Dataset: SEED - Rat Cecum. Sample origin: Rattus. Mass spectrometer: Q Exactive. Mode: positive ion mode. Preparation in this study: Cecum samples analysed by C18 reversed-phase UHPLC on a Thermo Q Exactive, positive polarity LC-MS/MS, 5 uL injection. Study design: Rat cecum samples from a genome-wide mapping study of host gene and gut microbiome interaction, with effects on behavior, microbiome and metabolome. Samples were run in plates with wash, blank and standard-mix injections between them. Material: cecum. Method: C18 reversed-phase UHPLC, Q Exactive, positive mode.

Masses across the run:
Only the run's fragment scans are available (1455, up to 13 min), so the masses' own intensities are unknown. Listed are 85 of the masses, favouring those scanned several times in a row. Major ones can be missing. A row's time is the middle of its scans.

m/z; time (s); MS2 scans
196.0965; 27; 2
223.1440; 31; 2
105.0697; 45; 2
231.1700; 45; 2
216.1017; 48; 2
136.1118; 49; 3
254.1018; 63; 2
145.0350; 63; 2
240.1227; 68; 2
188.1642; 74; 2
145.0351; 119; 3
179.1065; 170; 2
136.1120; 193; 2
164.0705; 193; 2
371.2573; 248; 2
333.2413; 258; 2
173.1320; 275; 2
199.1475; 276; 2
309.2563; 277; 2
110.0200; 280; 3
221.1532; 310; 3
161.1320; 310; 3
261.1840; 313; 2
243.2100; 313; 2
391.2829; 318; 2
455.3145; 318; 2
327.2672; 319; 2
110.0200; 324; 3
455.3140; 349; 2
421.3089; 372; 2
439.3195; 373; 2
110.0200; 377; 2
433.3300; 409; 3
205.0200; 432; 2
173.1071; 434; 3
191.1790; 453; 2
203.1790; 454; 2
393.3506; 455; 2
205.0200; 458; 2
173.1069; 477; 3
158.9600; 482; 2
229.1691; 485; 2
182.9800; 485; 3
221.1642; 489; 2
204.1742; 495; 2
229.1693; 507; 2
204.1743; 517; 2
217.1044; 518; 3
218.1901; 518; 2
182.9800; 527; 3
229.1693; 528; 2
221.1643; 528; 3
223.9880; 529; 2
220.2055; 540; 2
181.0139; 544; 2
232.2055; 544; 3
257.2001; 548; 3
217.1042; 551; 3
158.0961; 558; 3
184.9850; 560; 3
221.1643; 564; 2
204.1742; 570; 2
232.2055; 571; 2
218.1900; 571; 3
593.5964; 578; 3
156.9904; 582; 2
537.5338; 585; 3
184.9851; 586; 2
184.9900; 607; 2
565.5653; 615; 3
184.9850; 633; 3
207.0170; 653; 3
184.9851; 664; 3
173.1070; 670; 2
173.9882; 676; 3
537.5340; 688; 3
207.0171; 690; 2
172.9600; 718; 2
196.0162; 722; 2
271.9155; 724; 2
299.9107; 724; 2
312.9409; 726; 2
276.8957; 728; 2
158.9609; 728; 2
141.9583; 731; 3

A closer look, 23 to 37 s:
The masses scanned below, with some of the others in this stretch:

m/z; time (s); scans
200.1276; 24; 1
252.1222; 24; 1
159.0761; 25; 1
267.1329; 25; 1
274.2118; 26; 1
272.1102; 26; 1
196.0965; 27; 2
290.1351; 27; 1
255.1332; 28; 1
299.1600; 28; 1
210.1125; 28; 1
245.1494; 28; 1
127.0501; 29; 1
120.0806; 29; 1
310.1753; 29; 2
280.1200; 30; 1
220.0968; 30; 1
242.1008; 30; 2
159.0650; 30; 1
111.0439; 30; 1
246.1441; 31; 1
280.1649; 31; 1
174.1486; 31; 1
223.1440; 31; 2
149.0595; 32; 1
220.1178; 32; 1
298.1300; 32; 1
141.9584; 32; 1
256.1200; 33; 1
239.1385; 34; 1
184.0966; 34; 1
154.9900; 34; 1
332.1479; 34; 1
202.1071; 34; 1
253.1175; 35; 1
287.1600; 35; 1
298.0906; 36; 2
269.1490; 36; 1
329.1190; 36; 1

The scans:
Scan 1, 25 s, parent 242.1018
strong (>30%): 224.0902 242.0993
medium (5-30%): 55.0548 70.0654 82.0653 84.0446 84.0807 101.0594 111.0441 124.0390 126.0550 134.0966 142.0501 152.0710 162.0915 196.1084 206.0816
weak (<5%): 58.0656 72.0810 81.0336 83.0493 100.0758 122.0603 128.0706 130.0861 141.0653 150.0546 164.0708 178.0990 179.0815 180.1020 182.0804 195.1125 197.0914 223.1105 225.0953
Losses from the precursor: 2 H2O to 206.0816. Small ions: 152.0710 C8H10NO2+, 142.0501 C6H8NO3+, 134.0966 C9H12N+, 126.0550 C6H8NO2+, 124.0390 C6H6NO2+, 111.0441 C6H7O2+, 101.0594 C5H9O2+, 84.0807 C5H10N+, 84.0446 C4H6NO+, 82.0653 C5H8N+, 70.0654 C4H8N+. Possible markers: 84.0807 (lysine or pipecolate immonium).

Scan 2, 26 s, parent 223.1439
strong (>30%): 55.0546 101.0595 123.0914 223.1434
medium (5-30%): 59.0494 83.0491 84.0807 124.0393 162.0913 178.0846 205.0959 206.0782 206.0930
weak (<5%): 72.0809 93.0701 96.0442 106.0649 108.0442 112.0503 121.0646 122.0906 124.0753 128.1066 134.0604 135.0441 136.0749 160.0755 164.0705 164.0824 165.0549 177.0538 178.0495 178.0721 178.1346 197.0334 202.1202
Ion formula C12H19N2O2+; adduct and structure open. A better scan would help confirm this.
Peak formulas, by exact mass:
- 55.0546 C4H7+
- 59.0494 C3H7O+
- 83.0491 C5H7O+
- 84.0807 C5H10N+
- 101.0595 C5H9O2+
- 123.0914 C7H11N2+
- 124.0393 C6H6NO2+ (C6H13N lost)
- 162.0913 C10H12NO+ (C2H7NO lost)
- 223.1434 C12H19N2O2+ precursor

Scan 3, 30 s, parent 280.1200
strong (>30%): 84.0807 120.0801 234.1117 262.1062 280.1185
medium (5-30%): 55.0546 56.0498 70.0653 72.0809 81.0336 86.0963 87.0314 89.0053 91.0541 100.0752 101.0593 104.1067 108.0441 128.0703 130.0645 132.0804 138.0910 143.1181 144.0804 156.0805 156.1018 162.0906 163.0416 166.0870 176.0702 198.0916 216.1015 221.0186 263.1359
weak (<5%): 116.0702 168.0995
Tentative composition C14H18NO5+.
Peak formulas, by exact mass:
- 55.0546 C4H7+
- 56.0498 C3H6N+
- 70.0653 C4H8N+
- 72.0809 C4H10N+
- 81.0336 C5H5O+
- 84.0807 C5H10N+
- 86.0963 C5H12N+
- 91.0541 C7H7+
- 100.0752 C5H10NO+
- 101.0593 C5H9O2+
- 108.0441 C6H6NO+
- 116.0702 C5H10NO2+
- 120.0801 C8H10N+
- 128.0703 C6H10NO2+
- 130.0645 C9H8N+
- 132.0804 C9H10N+
- 138.0910 C8H12NO+
- 144.0804 C10H10N+
- 156.0805 C11H10N+
- 156.1018 C8H14NO2+
- 162.0906 C10H12NO+
- 176.0702 C10H10NO2+
- 198.0916 C13H12NO+
- 216.1015 C13H14NO2+ (CH2O2 + H2O lost)
- 234.1117 C13H16NO3+ (CH2O2 lost)
- 262.1062 C14H16NO4+ (H2O lost)
- 280.1185 C14H18NO5+ precursor

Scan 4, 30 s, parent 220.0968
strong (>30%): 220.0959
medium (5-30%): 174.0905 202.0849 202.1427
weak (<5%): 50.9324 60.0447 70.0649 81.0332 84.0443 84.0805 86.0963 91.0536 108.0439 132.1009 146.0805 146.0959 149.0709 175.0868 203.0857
Tentative composition C12H14NO3+.
Peak formulas, by exact mass:
- 60.0447 C2H6NO+
- 70.0649 C4H8N+
- 81.0332 C5H5O+
- 84.0443 C4H6NO+
- 84.0805 C5H10N+
- 91.0536 C7H7+
- 108.0439 C6H6NO+
- 146.0959 C10H12N+ (C2H2O3 lost)
- 174.0905 C11H12NO+ (CH2O2 lost)
- 202.0849 C12H12NO2+ (H2O lost)
- 220.0959 C12H14NO3+ precursor

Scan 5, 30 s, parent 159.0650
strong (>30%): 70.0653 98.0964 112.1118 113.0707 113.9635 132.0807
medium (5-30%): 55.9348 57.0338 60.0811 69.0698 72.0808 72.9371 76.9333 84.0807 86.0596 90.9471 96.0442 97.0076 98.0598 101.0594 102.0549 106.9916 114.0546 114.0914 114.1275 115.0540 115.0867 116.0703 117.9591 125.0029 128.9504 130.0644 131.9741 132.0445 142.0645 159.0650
Small ions: 114.0546 C5H8NO2+, 113.0707 C5H9N2O+, 102.0549 C4H8NO2+, 101.0594 C5H9O2+, 98.0598 C5H8NO+, 96.0442 C5H6NO+, 86.0596 C4H8NO+, 69.0698 C5H9+, 57.0338 C3H5O+.

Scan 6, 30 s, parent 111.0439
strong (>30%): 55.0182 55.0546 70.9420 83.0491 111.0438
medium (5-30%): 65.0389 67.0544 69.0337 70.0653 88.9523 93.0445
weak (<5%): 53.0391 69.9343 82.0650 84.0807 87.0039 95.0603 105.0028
Ion formula C6H7O2+; adduct and structure open.
Peak formulas, by exact mass:
- 55.0182 C3H3O+ (C3H4O lost)
- 55.0546 C4H7+ (C2O2 lost)
- 65.0389 C5H5+ (CH2O2 lost)
- 67.0544 C5H7+ (CO2 lost)
- 69.0337 C4H5O+ (C2H2O lost)
- 83.0491 C5H7O+ (CO lost)
- 111.0438 C6H7O2+ precursor

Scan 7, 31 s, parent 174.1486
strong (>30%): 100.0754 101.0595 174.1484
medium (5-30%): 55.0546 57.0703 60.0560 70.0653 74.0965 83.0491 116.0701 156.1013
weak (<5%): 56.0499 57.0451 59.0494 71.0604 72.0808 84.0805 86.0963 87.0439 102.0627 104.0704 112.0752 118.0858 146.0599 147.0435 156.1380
C9H20NO2+; most likely C9H19NO2 as [M+H]+. No structure assigned.
Peak formulas, by exact mass:
- 55.0546 C4H7+
- 57.0703 C4H9+
- 70.0653 C4H8N+
- 72.0808 C4H10N+
- 74.0965 C4H12N+
- 83.0491 C5H7O+
- 87.0439 C4H7O2+ (C5H13N lost)
- 100.0754 C5H10NO+ (C4H10O lost)
- 101.0595 C5H9O2+ (C4H11N lost)
- 104.0704 C4H10NO2+ (C5H10 lost)
- 116.0701 C5H10NO2+ (C4H10 lost)
- 118.0858 C5H12NO2+ (C4H8 lost)
- 156.1380 C9H18NO+ (H2O lost)
- 174.1484 C9H20NO2+ precursor

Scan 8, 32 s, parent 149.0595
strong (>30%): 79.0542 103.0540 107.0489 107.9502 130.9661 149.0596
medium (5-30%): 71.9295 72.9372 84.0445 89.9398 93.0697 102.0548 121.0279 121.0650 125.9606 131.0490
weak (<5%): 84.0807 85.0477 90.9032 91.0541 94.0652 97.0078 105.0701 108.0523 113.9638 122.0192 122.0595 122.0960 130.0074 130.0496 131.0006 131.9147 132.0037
C9H9O2+; most likely C9H8O2 as [M+H]+. No structure assigned.
Peak formulas, by exact mass:
- 79.0542 C6H7+ (C3H2O2 lost)
- 91.0541 C7H7+ (C2H2O2 lost)
- 93.0697 C7H9+ (C2O2 lost)
- 103.0540 C8H7+ (CH2O2 lost)
- 107.0489 C7H7O+ (C2H2O lost)
- 121.0279 C7H5O2+ (C2H4 lost)
- 121.0650 C8H9O+ (CO lost)
- 131.0490 C9H7O+ (H2O lost)
- 149.0596 C9H9O2+ precursor

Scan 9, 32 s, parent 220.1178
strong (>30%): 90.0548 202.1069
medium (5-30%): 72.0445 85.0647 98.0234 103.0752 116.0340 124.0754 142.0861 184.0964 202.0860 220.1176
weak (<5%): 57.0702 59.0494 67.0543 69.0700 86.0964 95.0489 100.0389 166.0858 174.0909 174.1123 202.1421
pantothenic acid, C9H17NO5, [M+H]+, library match (level 2). SMILES CC(C)(CO)C(O)C(=O)NCCC(=O)O. Class: Organic oxygen compounds > Organooxygen compounds.
Peak formulas, by exact mass:
- 57.0702 C4H9+
- 59.0494 C3H7O+
- 67.0543 C5H7+
- 69.0700 C5H9+
- 72.0445 C3H6NO+
- 85.0647 C5H9O+
- 86.0964 C5H12N+
- 90.0548 C3H8NO2+
- 95.0489 C6H7O+
- 98.0234 C4H4NO2+
- 100.0389 C4H6NO2+
- 103.0752 C5H11O2+
- 116.0340 C4H6NO3+
- 124.0754 C7H10NO+
- 142.0861 C7H12NO2+ (C2H6O3 lost)
- 166.0858 C9H12NO2+ (3 H2O lost)
- 174.1123 C8H16NO3+ (CH2O2 lost)
- 184.0964 C9H14NO3+ (2 H2O lost)
- 202.1069 C9H16NO4+ (H2O lost)
- 220.1176 C9H18NO5+ precursor

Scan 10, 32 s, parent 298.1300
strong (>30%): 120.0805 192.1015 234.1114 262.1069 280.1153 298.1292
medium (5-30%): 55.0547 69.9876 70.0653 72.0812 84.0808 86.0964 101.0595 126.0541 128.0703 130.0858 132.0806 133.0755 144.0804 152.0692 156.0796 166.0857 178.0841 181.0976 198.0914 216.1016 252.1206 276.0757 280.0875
Small ions: 144.0804 C10H10N+, 133.0755 C8H9N2+, 132.0806 C9H10N+, 130.0858 C6H12NO2+, 128.0703 C6H10NO2+, 120.0805 C8H10N+, 101.0595 C5H9O2+, 86.0964 C5H12N+, 84.0808 C5H10N+, 72.0812 C4H10N+, 70.0653 C4H8N+, 55.0547 C4H7+. Possible markers: 120.0805 (phenylalanine immonium), 84.0808 (lysine or pipecolate immonium), 70.0653 (proline immonium).

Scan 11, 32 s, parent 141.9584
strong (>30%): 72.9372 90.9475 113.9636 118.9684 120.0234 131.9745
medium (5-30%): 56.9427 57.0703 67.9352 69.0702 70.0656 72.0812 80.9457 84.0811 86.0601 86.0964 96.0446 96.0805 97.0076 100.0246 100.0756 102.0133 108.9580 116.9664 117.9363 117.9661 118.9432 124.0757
Reads as inorganic or metal-containing ion.

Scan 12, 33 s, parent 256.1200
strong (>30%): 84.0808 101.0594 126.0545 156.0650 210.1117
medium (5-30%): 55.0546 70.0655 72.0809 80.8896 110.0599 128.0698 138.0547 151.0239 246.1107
Small ions: 110.0599 C6H8NO+, 84.0808 C5H10N+, 72.0809 C4H10N+, 70.0655 C4H8N+, 55.0546 C4H7+. Possible markers: 84.0808 (lysine or pipecolate immonium), 70.0655 (proline immonium).

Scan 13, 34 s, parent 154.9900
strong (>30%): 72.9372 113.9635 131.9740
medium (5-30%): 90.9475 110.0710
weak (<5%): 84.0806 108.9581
Reads as inorganic or metal-containing ion.

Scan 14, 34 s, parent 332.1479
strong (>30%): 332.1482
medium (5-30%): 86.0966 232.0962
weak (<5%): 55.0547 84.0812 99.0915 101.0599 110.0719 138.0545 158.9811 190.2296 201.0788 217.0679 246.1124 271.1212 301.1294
Tentative composition C18H22NO5+. A better scan would help confirm this.
Possible structures for C18H21NO5 [M+H]+ (probability):
- Undulatine, COc1c2c(cc3c1OCO3)C13CCN(C2)C1CC(OC)C1OC13 (24%)
- not listed (76%)
Peak formulas, by exact mass:
- 55.0547 C4H7+
- 84.0812 C5H10N+
- 86.0966 C5H12N+
- 101.0599 C5H9O2+
- 138.0545 C7H8NO2+
- 201.0788 C12H11NO2+•
- 232.0962 C13H14NO3+
- 246.1124 C14H16NO3+ (C4H6O2 lost)
- 301.1294 C17H19NO4+•
- 332.1482 C18H22NO5+ precursor

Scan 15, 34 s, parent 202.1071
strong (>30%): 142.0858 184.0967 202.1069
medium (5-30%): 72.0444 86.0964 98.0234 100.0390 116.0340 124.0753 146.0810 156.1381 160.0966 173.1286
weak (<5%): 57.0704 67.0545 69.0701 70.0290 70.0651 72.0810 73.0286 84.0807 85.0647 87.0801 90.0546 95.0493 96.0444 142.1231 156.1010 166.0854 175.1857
Appears at about the same time as scan 9, and the two masses fit one molecule, C9H17NO5, as [M+H]+ there and [M+H-H2O]+ here. So this ion is probably C9H16NO4+.
Peak formulas, by exact mass:
- 57.0704 C4H9+
- 67.0545 C5H7+
- 69.0701 C5H9+
- 70.0290 C3H4NO+
- 70.0651 C4H8N+
- 72.0444 C3H6NO+
- 72.0810 C4H10N+
- 73.0286 C3H5O2+
- 84.0807 C5H10N+
- 85.0647 C5H9O+
- 86.0964 C5H12N+
- 87.0801 C5H11O+
- 90.0546 C3H8NO2+
- 95.0493 C6H7O+
- 96.0444 C5H6NO+
- 98.0234 C4H4NO2+
- 100.0390 C4H6NO2+
- 116.0340 C4H6NO3+ (C5H10O lost)
- 124.0753 C7H10NO+ (C2H6O3 lost)
- 142.0858 C7H12NO2+ (C2H4O2 lost)
- 146.0810 C6H12NO3+ (C3H4O lost)
- 156.1010 C8H14NO2+ (CH2O2 lost)
- 160.0966 C7H14NO3+ (C2H2O lost)
- 166.0854 C9H12NO2+ (2 H2O lost)
- 184.0967 C9H14NO3+ (H2O lost)
- 202.1069 C9H16NO4+ precursor

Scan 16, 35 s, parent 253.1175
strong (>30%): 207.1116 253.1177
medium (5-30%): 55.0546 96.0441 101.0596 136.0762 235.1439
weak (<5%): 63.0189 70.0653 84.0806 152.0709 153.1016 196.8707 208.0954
Tentative composition C12H17N2O4+.
Peak formulas, by exact mass:
- 55.0546 C4H7+
- 70.0653 C4H8N+
- 84.0806 C5H10N+
- 96.0441 C5H6NO+
- 101.0596 C5H9O2+
- 136.0762 C8H10NO+
- 152.0709 C8H10NO2+
- 153.1016 C8H13N2O+
- 207.1116 C11H15N2O2+ (CH2O2 lost)
- 253.1177 C12H17N2O4+ precursor

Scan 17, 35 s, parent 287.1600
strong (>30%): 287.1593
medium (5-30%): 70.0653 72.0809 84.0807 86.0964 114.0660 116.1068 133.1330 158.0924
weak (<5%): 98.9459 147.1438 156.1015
Tentative composition C13H23N2O5+. A better scan would help confirm this.
Peak formulas, by exact mass:
- 70.0653 C4H8N+
- 72.0809 C4H10N+
- 84.0807 C5H10N+
- 86.0964 C5H12N+
- 116.1068 C6H14NO+
- 133.1330 C6H17N2O+
- 156.1015 C8H14NO2+
- 287.1593 C13H23N2O5+ precursor

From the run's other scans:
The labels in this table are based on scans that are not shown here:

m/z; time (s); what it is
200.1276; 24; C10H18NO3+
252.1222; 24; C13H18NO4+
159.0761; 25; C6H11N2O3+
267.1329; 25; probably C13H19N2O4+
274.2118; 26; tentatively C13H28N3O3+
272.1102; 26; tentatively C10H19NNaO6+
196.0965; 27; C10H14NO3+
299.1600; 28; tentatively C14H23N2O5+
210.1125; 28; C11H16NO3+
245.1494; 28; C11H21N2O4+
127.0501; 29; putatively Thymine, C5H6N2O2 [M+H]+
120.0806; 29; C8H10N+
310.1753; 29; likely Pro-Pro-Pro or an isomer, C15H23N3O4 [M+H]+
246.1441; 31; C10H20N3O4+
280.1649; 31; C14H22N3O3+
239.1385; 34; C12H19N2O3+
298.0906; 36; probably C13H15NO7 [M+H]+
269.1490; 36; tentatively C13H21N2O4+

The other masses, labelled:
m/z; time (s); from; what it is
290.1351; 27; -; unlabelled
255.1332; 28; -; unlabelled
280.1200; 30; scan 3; tentatively C14H18NO5+
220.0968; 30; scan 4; tentatively C12H14NO3+
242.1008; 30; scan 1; unlabelled
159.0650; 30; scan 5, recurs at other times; unlabelled (perhaps background, or a peak's tail)
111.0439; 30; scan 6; C6H7O2+
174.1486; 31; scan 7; probably C9H19NO2 [M+H]+
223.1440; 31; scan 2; probably C12H19N2O2+
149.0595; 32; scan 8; probably C9H8O2 [M+H]+
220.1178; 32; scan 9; putatively pantothenic acid, C9H17NO5 [M+H]+
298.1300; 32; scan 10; unlabelled
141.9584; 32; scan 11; probably an inorganic or metal-containing ion
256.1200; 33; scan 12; unlabelled
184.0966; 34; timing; probably [M+H-2H2O]+ of the molecule that gives 220.1178 (putatively pantothenic acid)
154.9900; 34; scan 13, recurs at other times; probably an inorganic or metal-containing ion (perhaps background, or a peak's tail)
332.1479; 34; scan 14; tentatively C18H22NO5+
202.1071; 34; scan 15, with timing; probably [M+H-H2O]+ of the molecule that gives 220.1178 (putatively pantothenic acid)
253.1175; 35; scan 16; tentatively C12H17N2O4+
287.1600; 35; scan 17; tentatively C13H23N2O5+
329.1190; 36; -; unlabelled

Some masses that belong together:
- At 32 s, 3 masses probably come from one molecule, putatively pantothenic acid (C9H17NO5): 220.1178 [M+H]+, 202.1071 [M+H-H2O]+ and 184.0966 [M+H-2H2O]+.